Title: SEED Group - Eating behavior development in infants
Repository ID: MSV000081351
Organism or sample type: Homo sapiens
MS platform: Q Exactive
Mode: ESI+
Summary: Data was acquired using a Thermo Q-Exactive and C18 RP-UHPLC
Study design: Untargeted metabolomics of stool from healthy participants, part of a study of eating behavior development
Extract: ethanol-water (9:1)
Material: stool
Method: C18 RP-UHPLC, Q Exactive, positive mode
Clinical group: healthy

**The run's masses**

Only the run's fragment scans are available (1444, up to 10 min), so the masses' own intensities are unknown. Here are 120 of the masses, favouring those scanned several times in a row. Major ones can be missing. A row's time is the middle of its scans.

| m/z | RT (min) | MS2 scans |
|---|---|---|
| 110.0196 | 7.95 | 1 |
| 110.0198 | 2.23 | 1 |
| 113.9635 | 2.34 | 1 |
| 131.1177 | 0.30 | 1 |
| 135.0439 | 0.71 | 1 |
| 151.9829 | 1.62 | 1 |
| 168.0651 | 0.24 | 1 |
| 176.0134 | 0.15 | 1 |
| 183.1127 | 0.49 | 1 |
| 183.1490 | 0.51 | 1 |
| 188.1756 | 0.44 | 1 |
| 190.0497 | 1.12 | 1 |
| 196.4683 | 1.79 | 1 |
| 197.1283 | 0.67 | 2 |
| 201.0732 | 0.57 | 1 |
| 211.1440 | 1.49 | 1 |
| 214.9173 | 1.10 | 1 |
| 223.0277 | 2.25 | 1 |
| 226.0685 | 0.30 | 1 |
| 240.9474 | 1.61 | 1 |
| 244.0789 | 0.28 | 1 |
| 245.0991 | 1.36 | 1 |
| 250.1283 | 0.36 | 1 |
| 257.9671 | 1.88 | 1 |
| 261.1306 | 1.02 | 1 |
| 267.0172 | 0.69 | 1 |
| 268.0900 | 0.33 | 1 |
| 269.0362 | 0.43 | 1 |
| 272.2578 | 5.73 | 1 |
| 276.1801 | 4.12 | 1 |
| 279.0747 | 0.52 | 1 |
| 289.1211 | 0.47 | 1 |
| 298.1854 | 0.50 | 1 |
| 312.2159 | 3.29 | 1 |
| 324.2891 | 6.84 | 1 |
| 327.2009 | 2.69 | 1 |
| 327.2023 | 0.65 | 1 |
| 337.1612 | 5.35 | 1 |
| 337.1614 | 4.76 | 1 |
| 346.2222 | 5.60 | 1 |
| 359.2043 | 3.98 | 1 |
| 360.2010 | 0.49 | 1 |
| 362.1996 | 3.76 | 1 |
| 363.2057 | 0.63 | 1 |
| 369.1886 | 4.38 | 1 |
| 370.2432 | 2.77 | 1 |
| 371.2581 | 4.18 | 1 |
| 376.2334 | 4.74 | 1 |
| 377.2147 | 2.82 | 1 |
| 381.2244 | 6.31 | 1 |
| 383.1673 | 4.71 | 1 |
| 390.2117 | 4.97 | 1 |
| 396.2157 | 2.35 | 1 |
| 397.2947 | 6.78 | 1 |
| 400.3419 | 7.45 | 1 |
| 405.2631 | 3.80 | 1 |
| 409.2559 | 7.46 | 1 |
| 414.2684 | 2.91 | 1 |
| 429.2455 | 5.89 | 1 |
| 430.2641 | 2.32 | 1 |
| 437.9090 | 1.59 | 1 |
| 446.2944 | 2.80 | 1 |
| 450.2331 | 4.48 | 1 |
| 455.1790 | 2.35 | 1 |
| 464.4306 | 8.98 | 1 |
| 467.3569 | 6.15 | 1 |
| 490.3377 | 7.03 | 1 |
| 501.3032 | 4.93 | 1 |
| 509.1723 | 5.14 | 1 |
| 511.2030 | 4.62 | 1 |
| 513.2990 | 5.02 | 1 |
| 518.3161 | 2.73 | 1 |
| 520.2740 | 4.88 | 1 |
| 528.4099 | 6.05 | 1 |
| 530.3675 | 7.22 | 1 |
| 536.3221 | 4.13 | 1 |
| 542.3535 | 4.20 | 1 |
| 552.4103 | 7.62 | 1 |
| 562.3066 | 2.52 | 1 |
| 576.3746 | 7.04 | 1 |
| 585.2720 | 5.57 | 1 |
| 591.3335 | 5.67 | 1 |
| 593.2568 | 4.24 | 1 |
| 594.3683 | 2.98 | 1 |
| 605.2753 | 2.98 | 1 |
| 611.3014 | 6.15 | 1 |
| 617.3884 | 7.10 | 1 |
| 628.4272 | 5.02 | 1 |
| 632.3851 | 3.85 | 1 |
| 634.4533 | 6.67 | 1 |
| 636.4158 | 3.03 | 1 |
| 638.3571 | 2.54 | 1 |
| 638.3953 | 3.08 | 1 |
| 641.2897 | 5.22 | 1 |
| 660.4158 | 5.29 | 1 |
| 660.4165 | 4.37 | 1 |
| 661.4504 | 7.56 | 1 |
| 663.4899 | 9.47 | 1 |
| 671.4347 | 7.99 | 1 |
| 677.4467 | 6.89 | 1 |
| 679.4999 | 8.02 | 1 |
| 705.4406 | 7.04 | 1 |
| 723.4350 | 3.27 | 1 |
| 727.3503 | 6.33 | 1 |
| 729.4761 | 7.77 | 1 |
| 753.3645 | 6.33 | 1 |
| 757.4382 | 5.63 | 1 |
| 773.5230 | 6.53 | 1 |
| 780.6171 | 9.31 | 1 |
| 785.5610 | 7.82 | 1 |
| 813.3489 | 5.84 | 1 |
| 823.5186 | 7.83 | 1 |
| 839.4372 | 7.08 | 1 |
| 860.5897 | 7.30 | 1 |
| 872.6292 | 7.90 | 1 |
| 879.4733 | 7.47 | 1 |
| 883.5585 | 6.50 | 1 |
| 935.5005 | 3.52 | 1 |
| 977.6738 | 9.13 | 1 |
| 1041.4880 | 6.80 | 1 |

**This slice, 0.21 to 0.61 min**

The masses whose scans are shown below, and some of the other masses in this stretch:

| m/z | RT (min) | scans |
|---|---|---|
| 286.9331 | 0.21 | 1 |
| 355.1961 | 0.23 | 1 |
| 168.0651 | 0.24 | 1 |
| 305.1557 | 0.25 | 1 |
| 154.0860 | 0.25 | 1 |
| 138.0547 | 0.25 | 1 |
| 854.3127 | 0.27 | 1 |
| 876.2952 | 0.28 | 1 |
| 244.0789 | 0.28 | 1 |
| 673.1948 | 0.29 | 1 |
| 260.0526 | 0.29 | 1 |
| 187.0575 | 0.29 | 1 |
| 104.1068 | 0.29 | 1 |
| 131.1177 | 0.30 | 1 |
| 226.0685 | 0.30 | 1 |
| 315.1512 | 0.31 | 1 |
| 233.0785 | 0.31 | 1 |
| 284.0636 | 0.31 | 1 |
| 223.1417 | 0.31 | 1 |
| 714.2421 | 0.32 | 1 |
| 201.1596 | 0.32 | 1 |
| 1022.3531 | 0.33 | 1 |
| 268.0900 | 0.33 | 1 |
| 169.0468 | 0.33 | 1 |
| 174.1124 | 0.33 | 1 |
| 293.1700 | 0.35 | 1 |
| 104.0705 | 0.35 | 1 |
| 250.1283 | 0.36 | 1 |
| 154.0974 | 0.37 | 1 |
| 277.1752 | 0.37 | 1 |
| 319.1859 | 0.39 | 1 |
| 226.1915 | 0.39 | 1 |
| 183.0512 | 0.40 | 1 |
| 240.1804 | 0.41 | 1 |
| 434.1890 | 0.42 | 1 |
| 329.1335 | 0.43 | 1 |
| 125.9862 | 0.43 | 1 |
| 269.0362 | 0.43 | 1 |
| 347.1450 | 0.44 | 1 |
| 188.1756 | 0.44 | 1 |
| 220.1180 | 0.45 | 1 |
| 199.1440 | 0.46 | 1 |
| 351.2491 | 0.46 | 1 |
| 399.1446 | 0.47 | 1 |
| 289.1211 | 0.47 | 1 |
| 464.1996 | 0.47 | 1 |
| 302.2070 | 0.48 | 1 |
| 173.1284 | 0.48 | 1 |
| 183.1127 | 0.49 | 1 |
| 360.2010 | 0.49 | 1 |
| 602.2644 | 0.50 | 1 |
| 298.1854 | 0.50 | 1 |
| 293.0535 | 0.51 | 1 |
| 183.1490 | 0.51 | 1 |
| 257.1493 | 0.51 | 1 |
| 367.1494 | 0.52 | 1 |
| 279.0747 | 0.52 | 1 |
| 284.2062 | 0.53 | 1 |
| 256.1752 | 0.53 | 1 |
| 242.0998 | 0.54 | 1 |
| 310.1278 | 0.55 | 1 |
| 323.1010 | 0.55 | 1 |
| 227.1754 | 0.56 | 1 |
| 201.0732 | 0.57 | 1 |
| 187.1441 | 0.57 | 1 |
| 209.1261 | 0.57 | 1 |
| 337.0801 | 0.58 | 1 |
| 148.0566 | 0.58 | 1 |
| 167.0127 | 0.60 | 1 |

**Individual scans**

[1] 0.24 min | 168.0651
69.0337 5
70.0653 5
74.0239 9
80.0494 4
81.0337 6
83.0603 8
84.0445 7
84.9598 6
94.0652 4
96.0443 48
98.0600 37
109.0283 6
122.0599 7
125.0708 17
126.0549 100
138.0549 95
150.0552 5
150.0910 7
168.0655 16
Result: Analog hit: N-acetylglucosamine | CC(O)=NC1C(O)OC(CO)C(O)C1O | [M+H-2H2O]+ | delta -18.0106 | -H2O. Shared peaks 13, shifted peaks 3. Ion formula C8H10NO3+. The formula is firmer than the structure.
Annotated peaks:
  168.0655 = C8H10NO3+ precursor
  150.0552 = C8H8NO2+
  138.0549 = C7H8NO2+
  126.0549 = C6H8NO2+
  109.0283 = C6H5O2+
  98.0600 = C5H8NO+
  96.0443 = C5H6NO+
  84.0445 = C4H6NO+
  81.0337 = C5H5O+
  80.0494 = C5H6N+
  70.0653 = C4H8N+
  69.0337 = C4H5O+

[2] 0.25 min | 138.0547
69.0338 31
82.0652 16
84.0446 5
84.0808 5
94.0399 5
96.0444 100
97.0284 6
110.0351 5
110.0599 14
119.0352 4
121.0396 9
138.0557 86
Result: The ion is C7H8NO2+. (p = 1.00).
Annotated peaks:
  138.0557 = C7H8NO2+ precursor
  110.0599 = C6H8NO+
  97.0284 = C5H5O2+
  96.0444 = C5H6NO+
  84.0446 = C4H6NO+
  82.0652 = C5H8N+
  69.0338 = C4H5O+

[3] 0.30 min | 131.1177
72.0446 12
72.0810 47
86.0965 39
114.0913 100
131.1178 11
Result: Level 2: N-acetylputrescine | C6H14N2O | [M+H]+ | CC(=O)NCCCCN Stereochemistry is not determined.
Annotated peaks:
  131.1178 = C6H15N2O+ precursor
  114.0913 = C6H12NO+
  86.0965 = C5H12N+
  72.0810 = C4H10N+
  72.0446 = C3H6NO+

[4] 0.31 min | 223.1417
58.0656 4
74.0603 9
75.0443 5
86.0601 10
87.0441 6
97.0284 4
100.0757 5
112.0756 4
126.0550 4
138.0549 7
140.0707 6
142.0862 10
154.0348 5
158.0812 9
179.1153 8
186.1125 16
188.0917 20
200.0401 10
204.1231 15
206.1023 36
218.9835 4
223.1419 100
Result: Likely formula C10H20N2O2 ([M+Na]+, ion C10H20N2NaO2+). This ion alone may not settle the call. (p = 0.88).
Annotated peaks:
  223.1419 = C10H20N2NaO2+ precursor
  179.1153 = C8H16N2NaO+
  142.0862 = C7H12NO2+
  140.0707 = C7H10NO2+
  126.0550 = C6H8NO2+
  112.0756 = C6H10NO+
  100.0757 = C5H10NO+
  97.0284 = C5H5O2+
  87.0441 = C4H7O2+
  86.0601 = C4H8NO+
  75.0443 = C3H7O2+
  74.0603 = C3H8NO+
  58.0656 = C3H8N+

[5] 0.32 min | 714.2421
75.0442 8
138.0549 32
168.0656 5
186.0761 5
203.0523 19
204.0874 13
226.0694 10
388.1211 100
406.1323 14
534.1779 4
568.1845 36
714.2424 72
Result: Likely formula C26H45NO20 ([M+Na]+, ion C26H45NNaO20+). (p = 0.97). Class: Organooxygen compounds.
Annotated peaks:
  714.2424 = C26H45NNaO20+ precursor
  568.1845 = C20H35NNaO16+
  534.1779 = C20H33NNaO14+
  406.1323 = C14H25NNaO11+
  388.1211 = C14H23NNaO10+
  226.0694 = C8H13NNaO5+
  204.0874 = C8H14NO5+
  203.0523 = C6H12NaO6+
  186.0761 = C8H12NO4+
  168.0656 = C8H10NO3+
  138.0549 = C7H8NO2+
  75.0442 = C3H7O2+
Candidates for C26H45NO20 [M+Na]+, with the chance of each:
  beta-Galp-(1->4)-[alpha-Fucp-(1->3)]-GlcpNAc-(1->3)-Galp, CC(=O)NC1C(OC2C(O)C(O)OC(CO)C2O)OC(CO)C(OC2OC(CO)C(O)C(O)C2O)C1OC1OC(C)C(O)C(O)C1O (0.06)
  alpha-Fucp-(1->2)-Galp-(1->3)-GlcpNAc-(1->3)-Galp, CC(=O)NC1C(OC2C(O)C(O)OC(CO)C2O)OC(CO)C(O)C1OC1OC(CO)C(O)C(O)C1OC1OC(C)C(O)C(O)C1O (0.04)
  other (0.90)

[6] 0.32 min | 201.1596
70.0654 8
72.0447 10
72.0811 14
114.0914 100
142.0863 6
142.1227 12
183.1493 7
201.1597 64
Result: Elutes with scan 4, and the two masses fit one molecule, C10H20N2O2, as [M+Na]+ there and [M+H]+ here. So this ion is probably C10H21N2O2+.
Annotated peaks:
  201.1597 = C10H21N2O2+ precursor
  183.1493 = C10H19N2O+
  142.1227 = C8H16NO+
  142.0863 = C7H12NO2+
  114.0914 = C6H12NO+
  72.0811 = C4H10N+
  72.0447 = C3H6NO+
  70.0654 = C4H8N+

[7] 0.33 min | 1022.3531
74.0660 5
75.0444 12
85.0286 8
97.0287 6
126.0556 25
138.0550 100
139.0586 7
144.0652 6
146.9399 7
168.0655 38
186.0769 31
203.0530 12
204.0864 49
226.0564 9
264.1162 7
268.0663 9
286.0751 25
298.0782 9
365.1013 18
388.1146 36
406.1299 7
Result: Small ions: 168.0655 C8H10NO3+, 144.0652 C6H10NO3+, 138.0550 C7H8NO2+, 126.0556 C6H8NO2+, 97.0287 C5H5O2+, 85.0286 C4H5O2+, 75.0444 C3H7O2+. No confident formula. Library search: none.

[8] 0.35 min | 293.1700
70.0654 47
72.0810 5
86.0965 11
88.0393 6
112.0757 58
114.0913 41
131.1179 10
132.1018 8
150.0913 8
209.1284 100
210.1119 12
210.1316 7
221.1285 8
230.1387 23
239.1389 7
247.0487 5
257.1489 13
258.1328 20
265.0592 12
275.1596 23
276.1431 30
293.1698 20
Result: Likely formula C12H24N2O6 ([M+H]+, ion C12H25N2O6+). (p = 0.99).
Annotated peaks:
  293.1698 = C12H25N2O6+ precursor
  276.1431 = C12H22NO6+
  275.1596 = C12H23N2O5+
  258.1328 = C12H20NO5+
  257.1489 = C12H21N2O4+
  239.1389 = C12H19N2O3+
  230.1387 = C11H20NO4+
  221.1285 = C12H17N2O2+
  210.1119 = C11H16NO3+
  209.1284 = C11H17N2O2+
  150.0913 = C9H12NO+
  132.1018 = C6H14NO2+
  131.1179 = C6H15N2O+
  114.0913 = C6H12NO+
  112.0757 = C6H10NO+
  88.0393 = C3H6NO2+
  86.0965 = C5H12N+
  72.0810 = C4H10N+
  70.0654 = C4H8N+

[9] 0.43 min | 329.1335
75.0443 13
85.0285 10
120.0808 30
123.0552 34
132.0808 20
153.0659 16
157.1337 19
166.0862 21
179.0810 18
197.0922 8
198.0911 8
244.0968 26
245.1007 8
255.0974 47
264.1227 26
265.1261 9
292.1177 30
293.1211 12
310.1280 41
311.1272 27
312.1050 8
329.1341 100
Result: Tentative composition C14H21N2O7+. (p = 0.87).
Annotated peaks:
  329.1341 = C14H21N2O7+ precursor
  255.0974 = C11H15N2O5+
  198.0911 = C13H12NO+
  197.0922 = C9H13N2O3+
  179.0810 = C9H11N2O2+
  166.0862 = C9H12NO2+
  157.1337 = C8H17N2O+
  153.0659 = C7H9N2O2+
  132.0808 = C9H10N+
  123.0552 = C6H7N2O+
  120.0808 = C8H10N+
  85.0285 = C4H5O2+
  75.0443 = C3H7O2+

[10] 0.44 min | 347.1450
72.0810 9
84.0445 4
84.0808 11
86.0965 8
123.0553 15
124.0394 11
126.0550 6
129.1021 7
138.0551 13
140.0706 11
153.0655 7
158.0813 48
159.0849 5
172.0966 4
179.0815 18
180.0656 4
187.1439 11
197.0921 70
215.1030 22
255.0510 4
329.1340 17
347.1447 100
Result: Likely formula C14H22N2O8 ([M+H]+, ion C14H23N2O8+). (p = 0.73).
Annotated peaks:
  347.1447 = C14H23N2O8+ precursor
  329.1340 = C14H21N2O7+
  255.0510 = C11H11O7+
  215.1030 = C9H15N2O4+
  197.0921 = C9H13N2O3+
  187.1439 = C9H19N2O2+
  180.0656 = C9H10NO3+
  179.0815 = C9H11N2O2+
  172.0966 = C8H14NO3+
  158.0813 = C7H12NO3+
  153.0655 = C7H9N2O2+
  140.0706 = C7H10NO2+
  138.0551 = C7H8NO2+
  129.1021 = C6H13N2O+
  126.0550 = C6H8NO2+
  124.0394 = C6H6NO2+
  123.0553 = C6H7N2O+
  86.0965 = C5H12N+
  84.0808 = C5H10N+
  84.0445 = C4H6NO+
  72.0810 = C4H10N+

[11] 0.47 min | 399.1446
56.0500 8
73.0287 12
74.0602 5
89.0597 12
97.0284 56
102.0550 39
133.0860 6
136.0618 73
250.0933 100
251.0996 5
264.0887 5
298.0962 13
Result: Level 2: S-adenosyl-L-methionine | C15H22N6O5S | [M+H]+ | C[S+](CCC(N)C(=O)[O-])CC1OC(n2cnc3c(N)ncnc32)C(O)C1O Regioisomers cannot be ruled out by MS2.
Annotated peaks:
  298.0962 = C11H16N5O3S+
  250.0933 = C10H12N5O3+
  136.0618 = C5H6N5+ protonated adenine
  102.0550 = C4H8NO2+
  97.0284 = C5H5O2+
  74.0602 = C3H8NO+
  56.0500 = C3H6N+

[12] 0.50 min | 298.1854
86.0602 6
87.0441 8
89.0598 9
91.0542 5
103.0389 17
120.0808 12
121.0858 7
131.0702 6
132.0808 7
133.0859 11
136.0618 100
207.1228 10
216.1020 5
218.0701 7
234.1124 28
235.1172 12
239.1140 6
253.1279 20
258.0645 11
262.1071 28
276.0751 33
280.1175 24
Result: The ion is C12H28NO7+. A better scan would help confirm this.

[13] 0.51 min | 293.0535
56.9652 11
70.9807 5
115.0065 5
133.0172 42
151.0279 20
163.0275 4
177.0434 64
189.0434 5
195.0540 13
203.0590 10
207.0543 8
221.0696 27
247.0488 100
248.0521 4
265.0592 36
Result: Reads as calcium adduct ion (CaC9H17O8+). (p = 0.74)

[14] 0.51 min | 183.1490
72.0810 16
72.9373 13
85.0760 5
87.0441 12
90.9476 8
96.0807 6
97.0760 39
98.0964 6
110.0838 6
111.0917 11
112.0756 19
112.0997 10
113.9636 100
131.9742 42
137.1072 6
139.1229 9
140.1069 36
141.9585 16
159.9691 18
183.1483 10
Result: Tentative composition C10H19N2O+. Some main peaks are unassigned, so the spectrum may be mixed.

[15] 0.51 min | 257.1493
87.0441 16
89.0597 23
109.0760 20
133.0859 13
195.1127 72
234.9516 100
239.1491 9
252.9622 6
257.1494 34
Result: Likely formula C12H20N2O4 ([M+H]+, ion C12H21N2O4+). A better scan would help confirm this. (p = 0.83).
Annotated peaks:
  257.1494 = C12H21N2O4+ precursor
  195.1127 = C10H15N2O2+
  109.0760 = C6H9N2+
  89.0597 = C4H9O2+
  87.0441 = C4H7O2+

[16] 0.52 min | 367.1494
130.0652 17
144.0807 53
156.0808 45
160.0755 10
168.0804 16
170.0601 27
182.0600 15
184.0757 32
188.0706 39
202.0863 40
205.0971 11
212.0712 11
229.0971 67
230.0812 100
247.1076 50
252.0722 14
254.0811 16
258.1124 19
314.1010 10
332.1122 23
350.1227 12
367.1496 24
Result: Losses from the precursor: NH3 to 350.1227, H2O + NH3 to 332.1122, C6H10O5 to 205.0971. Ranked ion formulas (unconfirmed): C17H23N2O7+, score 0.91. The first would be C17H22N2O7 as [M+H]+. Under C17H23N2O7+: assigned product ions: 350.1227 C17H20NO7+, 332.1122 C17H18NO6+, 314.1010 C17H16NO5+, 258.1124 C15H16NO3+, 254.0811 C15H12NO3+, 247.1076 C13H15N2O3+, 230.0812 C13H12NO3+, 229.0971 C13H13N2O2+, 205.0971 C11H13N2O2+, 202.0863 C12H12NO2+, 188.0706 C11H10NO2+, 184.0757 C12H10NO+, 182.0600 C12H8NO+, 170.0601 C11H8NO+, 168.0804 C12H10N+, 160.0755 C10H10NO+, 156.0808 C11H10N+, 144.0807 C10H10N+, 130.0652 C9H8N+. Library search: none.

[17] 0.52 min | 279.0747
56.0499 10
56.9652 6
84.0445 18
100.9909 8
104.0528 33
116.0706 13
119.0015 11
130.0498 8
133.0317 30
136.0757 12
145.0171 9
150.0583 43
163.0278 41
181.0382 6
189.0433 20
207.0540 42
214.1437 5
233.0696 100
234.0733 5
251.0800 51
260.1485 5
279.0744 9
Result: Losses from the precursor: CO to 251.0800, CH2O2 to 233.0696. Small ions: 136.0757 C8H10NO+, 130.0498 C5H8NO3+, 116.0706 C5H10NO2+, 84.0445 C4H6NO+, 56.0499 C3H6N+. Possible markers: 84.0445 (glutamate or glutamine fragment). No confident formula. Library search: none.

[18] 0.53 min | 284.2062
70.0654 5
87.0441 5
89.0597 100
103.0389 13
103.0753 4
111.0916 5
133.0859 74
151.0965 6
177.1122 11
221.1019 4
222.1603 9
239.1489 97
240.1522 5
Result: Tentatively 3,6,9,12,15-Pentaoxaheptadecan-1-ol, CCOCCOCCOCCOCCOCCO (C12H26O6, [M+NH4]+). (p = 0.54). Class: Organooxygen compounds.
Annotated peaks:
  239.1489 = C10H23O6+
  151.0965 = C6H15O4+
  103.0753 = C5H11O2+
  103.0389 = C4H7O3+
  89.0597 = C4H9O2+
  87.0441 = C4H7O2+
Candidates for C12H26O6 [M+NH4]+, with the chance of each:
  3,6,9,12,15-Pentaoxaheptadecan-1-ol, CCOCCOCCOCCOCCOCCO (0.54)
  other (0.46)

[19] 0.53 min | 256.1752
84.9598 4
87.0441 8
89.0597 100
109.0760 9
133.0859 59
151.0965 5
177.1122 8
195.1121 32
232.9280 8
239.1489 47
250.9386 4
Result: [M+NH4]+ of C10H22O6; probably pentaethylene glycol, OCCOCCOCCOCCOCCO or a near isomer. (p = 0.72). Class: Organooxygen compounds.
Annotated peaks:
  239.1489 = C10H23O6+
  177.1122 = C8H17O4+
  151.0965 = C6H15O4+
  89.0597 = C4H9O2+
  87.0441 = C4H7O2+
Candidates for C10H22O6 [M+NH4]+, with the chance of each:
  pentaethylene glycol, OCCOCCOCCOCCOCCO (0.44)
  other (0.56)

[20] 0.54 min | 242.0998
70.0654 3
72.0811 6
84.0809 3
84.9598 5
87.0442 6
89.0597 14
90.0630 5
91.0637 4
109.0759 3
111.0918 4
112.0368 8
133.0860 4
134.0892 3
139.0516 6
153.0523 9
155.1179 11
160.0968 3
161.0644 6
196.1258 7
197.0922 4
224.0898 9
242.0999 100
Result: Tentative composition C9H17NNaO5+. A better scan would help confirm this.

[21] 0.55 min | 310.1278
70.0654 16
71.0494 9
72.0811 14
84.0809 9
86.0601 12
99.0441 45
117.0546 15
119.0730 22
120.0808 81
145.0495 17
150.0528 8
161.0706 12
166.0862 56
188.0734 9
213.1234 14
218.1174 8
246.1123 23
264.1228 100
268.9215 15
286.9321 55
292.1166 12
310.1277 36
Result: Tentative composition C15H20NO6+. A better scan would help confirm this. (p = 0.82).
Annotated peaks:
  310.1277 = C15H20NO6+ precursor
  292.1166 = C15H18NO5+
  264.1228 = C14H18NO4+
  246.1123 = C14H16NO3+
  218.1174 = C13H16NO2+
  166.0862 = C9H12NO2+
  145.0495 = C6H9O4+
  120.0808 = C8H10N+
  119.0730 = C8H9N+•
  117.0546 = C5H9O3+
  99.0441 = C5H7O2+
  86.0601 = C4H8NO+
  84.0809 = C5H10N+
  72.0811 = C4H10N+
  71.0494 = C4H7O+
  70.0654 = C4H8N+

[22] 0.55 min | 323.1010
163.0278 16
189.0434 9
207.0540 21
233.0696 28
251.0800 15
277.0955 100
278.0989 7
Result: Reads as metal adduct ion. (p = 0.51)

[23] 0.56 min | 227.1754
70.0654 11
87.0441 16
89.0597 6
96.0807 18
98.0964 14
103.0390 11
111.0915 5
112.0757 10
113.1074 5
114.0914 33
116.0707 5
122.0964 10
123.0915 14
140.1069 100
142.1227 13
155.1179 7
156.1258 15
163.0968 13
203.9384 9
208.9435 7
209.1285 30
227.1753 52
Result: Likely formula C12H22N2O2 ([M+H]+, ion C12H23N2O2+). (p = 0.84).
Annotated peaks:
  227.1753 = C12H23N2O2+ precursor
  155.1179 = C8H15N2O+
  142.1227 = C8H16NO+
  140.1069 = C8H14NO+
  123.0915 = C7H11N2+
  122.0964 = C8H12N+
  116.0707 = C5H10NO2+
  114.0914 = C6H12NO+
  113.1074 = C6H13N2+
  112.0757 = C6H10NO+
  111.0915 = C6H11N2+
  98.0964 = C6H12N+
  96.0807 = C6H10N+
  87.0441 = C4H7O2+
  70.0654 = C4H8N+

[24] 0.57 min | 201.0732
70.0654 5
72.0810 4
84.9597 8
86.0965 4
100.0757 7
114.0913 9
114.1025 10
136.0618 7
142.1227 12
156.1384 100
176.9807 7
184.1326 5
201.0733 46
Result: The ion is C7H14NaO5+. This ion alone may not settle the call. Some main peaks are unassigned, so the spectrum may be mixed.

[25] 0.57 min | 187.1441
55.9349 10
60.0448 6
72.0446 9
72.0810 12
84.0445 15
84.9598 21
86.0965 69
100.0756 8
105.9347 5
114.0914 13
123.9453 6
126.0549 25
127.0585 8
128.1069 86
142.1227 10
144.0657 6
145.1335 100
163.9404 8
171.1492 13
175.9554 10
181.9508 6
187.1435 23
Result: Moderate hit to N-(5-acetamidopentyl)acetamide, CC(=O)NCCCCCNC(C)=O; C9H18N2O2 as [M+H]+. The formula is firmer than the structure. Class: Organic acids and derivatives > Carboxylic acids and derivatives.
Annotated peaks:
  187.1435 = C9H19N2O2+ precursor
  145.1335 = C7H17N2O+
  142.1227 = C8H16NO+
  128.1069 = C7H14NO+
  114.0914 = C6H12NO+
  100.0756 = C5H10NO+
  86.0965 = C5H12N+
  84.0445 = C4H6NO+
  72.0810 = C4H10N+
  72.0446 = C3H6NO+
  60.0448 = C2H6NO+

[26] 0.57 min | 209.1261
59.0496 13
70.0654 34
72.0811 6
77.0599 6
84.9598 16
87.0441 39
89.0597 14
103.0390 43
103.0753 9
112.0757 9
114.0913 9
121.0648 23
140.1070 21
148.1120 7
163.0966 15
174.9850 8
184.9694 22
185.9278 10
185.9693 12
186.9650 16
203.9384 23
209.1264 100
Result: Elutes with scan 25, and the two masses fit one molecule, C9H18N2O2, as [M+H]+ there and [M+Na]+ here. That would make the ion C9H18N2NaO2+.
Annotated peaks:
  209.1264 = C9H18N2NaO2+ precursor
  140.1070 = C8H14NO+
  121.0648 = C8H9O+
  114.0913 = C6H12NO+
  112.0757 = C6H10NO+
  103.0753 = C5H11O2+
  87.0441 = C4H7O2+
  77.0599 = C3H9O2+
  72.0811 = C4H10N+
  70.0654 = C4H8N+
  59.0496 = C3H7O+

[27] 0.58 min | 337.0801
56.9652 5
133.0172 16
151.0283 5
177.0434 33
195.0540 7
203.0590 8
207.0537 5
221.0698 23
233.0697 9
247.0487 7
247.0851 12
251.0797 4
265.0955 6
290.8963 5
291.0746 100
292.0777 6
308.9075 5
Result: Reads as metal adduct ion. (p = 0.57)

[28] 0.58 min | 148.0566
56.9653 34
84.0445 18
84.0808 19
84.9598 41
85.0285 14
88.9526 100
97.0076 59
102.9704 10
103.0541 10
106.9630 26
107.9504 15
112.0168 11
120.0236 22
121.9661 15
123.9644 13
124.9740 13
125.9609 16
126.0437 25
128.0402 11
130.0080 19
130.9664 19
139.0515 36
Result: No confident formula. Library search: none.

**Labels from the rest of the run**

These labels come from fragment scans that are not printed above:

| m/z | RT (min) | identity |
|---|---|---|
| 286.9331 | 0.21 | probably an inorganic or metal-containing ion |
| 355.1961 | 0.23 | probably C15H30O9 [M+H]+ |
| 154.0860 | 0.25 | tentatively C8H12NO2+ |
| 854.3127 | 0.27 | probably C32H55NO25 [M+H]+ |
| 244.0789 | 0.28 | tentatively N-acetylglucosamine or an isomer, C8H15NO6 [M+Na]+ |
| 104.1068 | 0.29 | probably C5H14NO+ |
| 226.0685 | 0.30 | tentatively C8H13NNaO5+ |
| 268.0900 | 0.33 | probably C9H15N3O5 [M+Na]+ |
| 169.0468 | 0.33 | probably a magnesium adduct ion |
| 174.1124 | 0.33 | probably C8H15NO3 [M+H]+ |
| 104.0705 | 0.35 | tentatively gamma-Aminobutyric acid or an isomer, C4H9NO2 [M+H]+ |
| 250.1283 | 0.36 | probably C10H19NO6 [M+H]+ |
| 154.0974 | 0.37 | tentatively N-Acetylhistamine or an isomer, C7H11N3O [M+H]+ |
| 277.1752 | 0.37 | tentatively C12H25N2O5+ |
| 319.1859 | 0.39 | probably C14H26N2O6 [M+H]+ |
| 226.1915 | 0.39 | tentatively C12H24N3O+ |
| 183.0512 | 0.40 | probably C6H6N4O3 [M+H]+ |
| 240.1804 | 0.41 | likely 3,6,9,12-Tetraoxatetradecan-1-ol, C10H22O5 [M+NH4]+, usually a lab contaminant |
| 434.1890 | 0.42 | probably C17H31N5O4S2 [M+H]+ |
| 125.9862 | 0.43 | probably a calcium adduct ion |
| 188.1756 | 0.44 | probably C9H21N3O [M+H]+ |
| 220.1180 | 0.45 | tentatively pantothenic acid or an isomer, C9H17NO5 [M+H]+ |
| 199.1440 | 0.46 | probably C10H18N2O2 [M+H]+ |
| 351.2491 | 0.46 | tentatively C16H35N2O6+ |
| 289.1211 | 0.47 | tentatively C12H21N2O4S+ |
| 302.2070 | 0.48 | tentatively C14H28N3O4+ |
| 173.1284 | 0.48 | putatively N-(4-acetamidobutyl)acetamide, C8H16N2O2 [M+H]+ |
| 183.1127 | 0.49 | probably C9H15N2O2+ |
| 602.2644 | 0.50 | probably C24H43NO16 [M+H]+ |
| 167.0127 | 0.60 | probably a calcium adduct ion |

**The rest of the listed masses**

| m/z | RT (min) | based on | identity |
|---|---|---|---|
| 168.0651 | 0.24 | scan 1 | C8H10NO3+ |
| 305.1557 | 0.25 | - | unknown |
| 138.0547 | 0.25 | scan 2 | C7H8NO2+ |
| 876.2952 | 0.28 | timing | probably [M+Na]+ of the molecule that gives 854.3127 (C32H55NO25) |
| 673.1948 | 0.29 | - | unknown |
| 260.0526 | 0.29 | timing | probably [M+K]+ of the molecule that gives 244.0789 (tentatively N-acetylglucosamine or an isomer) |
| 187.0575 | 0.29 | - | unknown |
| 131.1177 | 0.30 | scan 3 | putatively N-acetylputrescine, C6H14N2O [M+H]+ |
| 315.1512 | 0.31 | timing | probably [M+Na]+ of the molecule that gives 293.1700 (C12H24N2O6) |
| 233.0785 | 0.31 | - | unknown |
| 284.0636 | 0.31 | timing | probably [M+K]+ of the molecule that gives 268.0900 (C9H15N3O5) |
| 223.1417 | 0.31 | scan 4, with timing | probably [M+Na]+ of the molecule that gives 201.1596 (C10H20N2O2) |
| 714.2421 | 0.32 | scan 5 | probably C26H45NO20 [M+Na]+ |
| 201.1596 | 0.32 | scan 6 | probably C10H20N2O2 [M+H]+ |
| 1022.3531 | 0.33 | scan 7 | unknown |
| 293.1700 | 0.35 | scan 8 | probably C12H24N2O6 [M+H]+ |
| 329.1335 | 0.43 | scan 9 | tentatively C14H21N2O7+ |
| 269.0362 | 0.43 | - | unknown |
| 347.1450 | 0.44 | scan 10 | probably C14H22N2O8 [M+H]+ |
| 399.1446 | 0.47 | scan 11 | putatively S-adenosyl-L-methionine, C15H22N6O5S [M+H]+ |
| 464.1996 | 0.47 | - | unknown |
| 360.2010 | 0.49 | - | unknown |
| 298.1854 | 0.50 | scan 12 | probably C12H28NO7+ |
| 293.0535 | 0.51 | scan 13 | probably a calcium adduct ion |
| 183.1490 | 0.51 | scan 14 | tentatively C10H19N2O+ (the spectrum may be mixed) |
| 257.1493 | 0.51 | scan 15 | probably C12H20N2O4 [M+H]+ |
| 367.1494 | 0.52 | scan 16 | unknown |
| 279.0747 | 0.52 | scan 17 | unknown |
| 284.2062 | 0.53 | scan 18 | tentatively 3,6,9,12,15-Pentaoxaheptadecan-1-ol, C12H26O6 [M+NH4]+, usually a lab contaminant |
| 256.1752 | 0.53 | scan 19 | likely pentaethylene glycol or an isomer, C10H22O6 [M+NH4]+, usually a lab contaminant |
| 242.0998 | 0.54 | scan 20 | tentatively C9H17NNaO5+ |
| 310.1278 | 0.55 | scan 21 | tentatively C15H20NO6+ |
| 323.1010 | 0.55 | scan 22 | probably a metal adduct ion |
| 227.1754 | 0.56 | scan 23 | probably C12H22N2O2 [M+H]+ |
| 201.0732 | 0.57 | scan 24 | probably C7H14NaO5+ (the spectrum may be mixed) |
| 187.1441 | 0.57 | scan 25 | tentatively N-(5-acetamidopentyl)acetamide or an isomer, C9H18N2O2 [M+H]+ |
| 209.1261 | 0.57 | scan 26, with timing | probably [M+Na]+ of the molecule that gives 187.1441 (tentatively N-(5-acetamidopentyl)acetamide or an isomer) |
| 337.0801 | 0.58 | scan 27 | probably a metal adduct ion |
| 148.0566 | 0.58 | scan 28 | unknown |

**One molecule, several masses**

- At 0.27 min, 2 masses probably come from one molecule, C32H55NO25: 854.3127 [M+H]+ and 876.2952 [M+Na]+.
- At 0.28 min, 2 masses probably come from one molecule, tentatively N-acetylglucosamine or an isomer (C8H15NO6): 244.0789 [M+Na]+ and 260.0526 [M+K]+.
- At 0.32 min, 2 masses probably come from one molecule, C10H20N2O2: 201.1596 [M+H]+ and 223.1417 [M+Na]+.
- At 0.33 min, 2 masses probably come from one molecule, C9H15N3O5: 268.0900 [M+Na]+ and 284.0636 [M+K]+.
- At 0.35 min, 2 masses probably come from one molecule, C12H24N2O6: 293.1700 [M+H]+ and 315.1512 [M+Na]+.
- At 0.57 min, 2 masses probably come from one molecule, tentatively N-(5-acetamidopentyl)acetamide or an isomer (C9H18N2O2): 187.1441 [M+H]+ and 209.1261 [M+Na]+.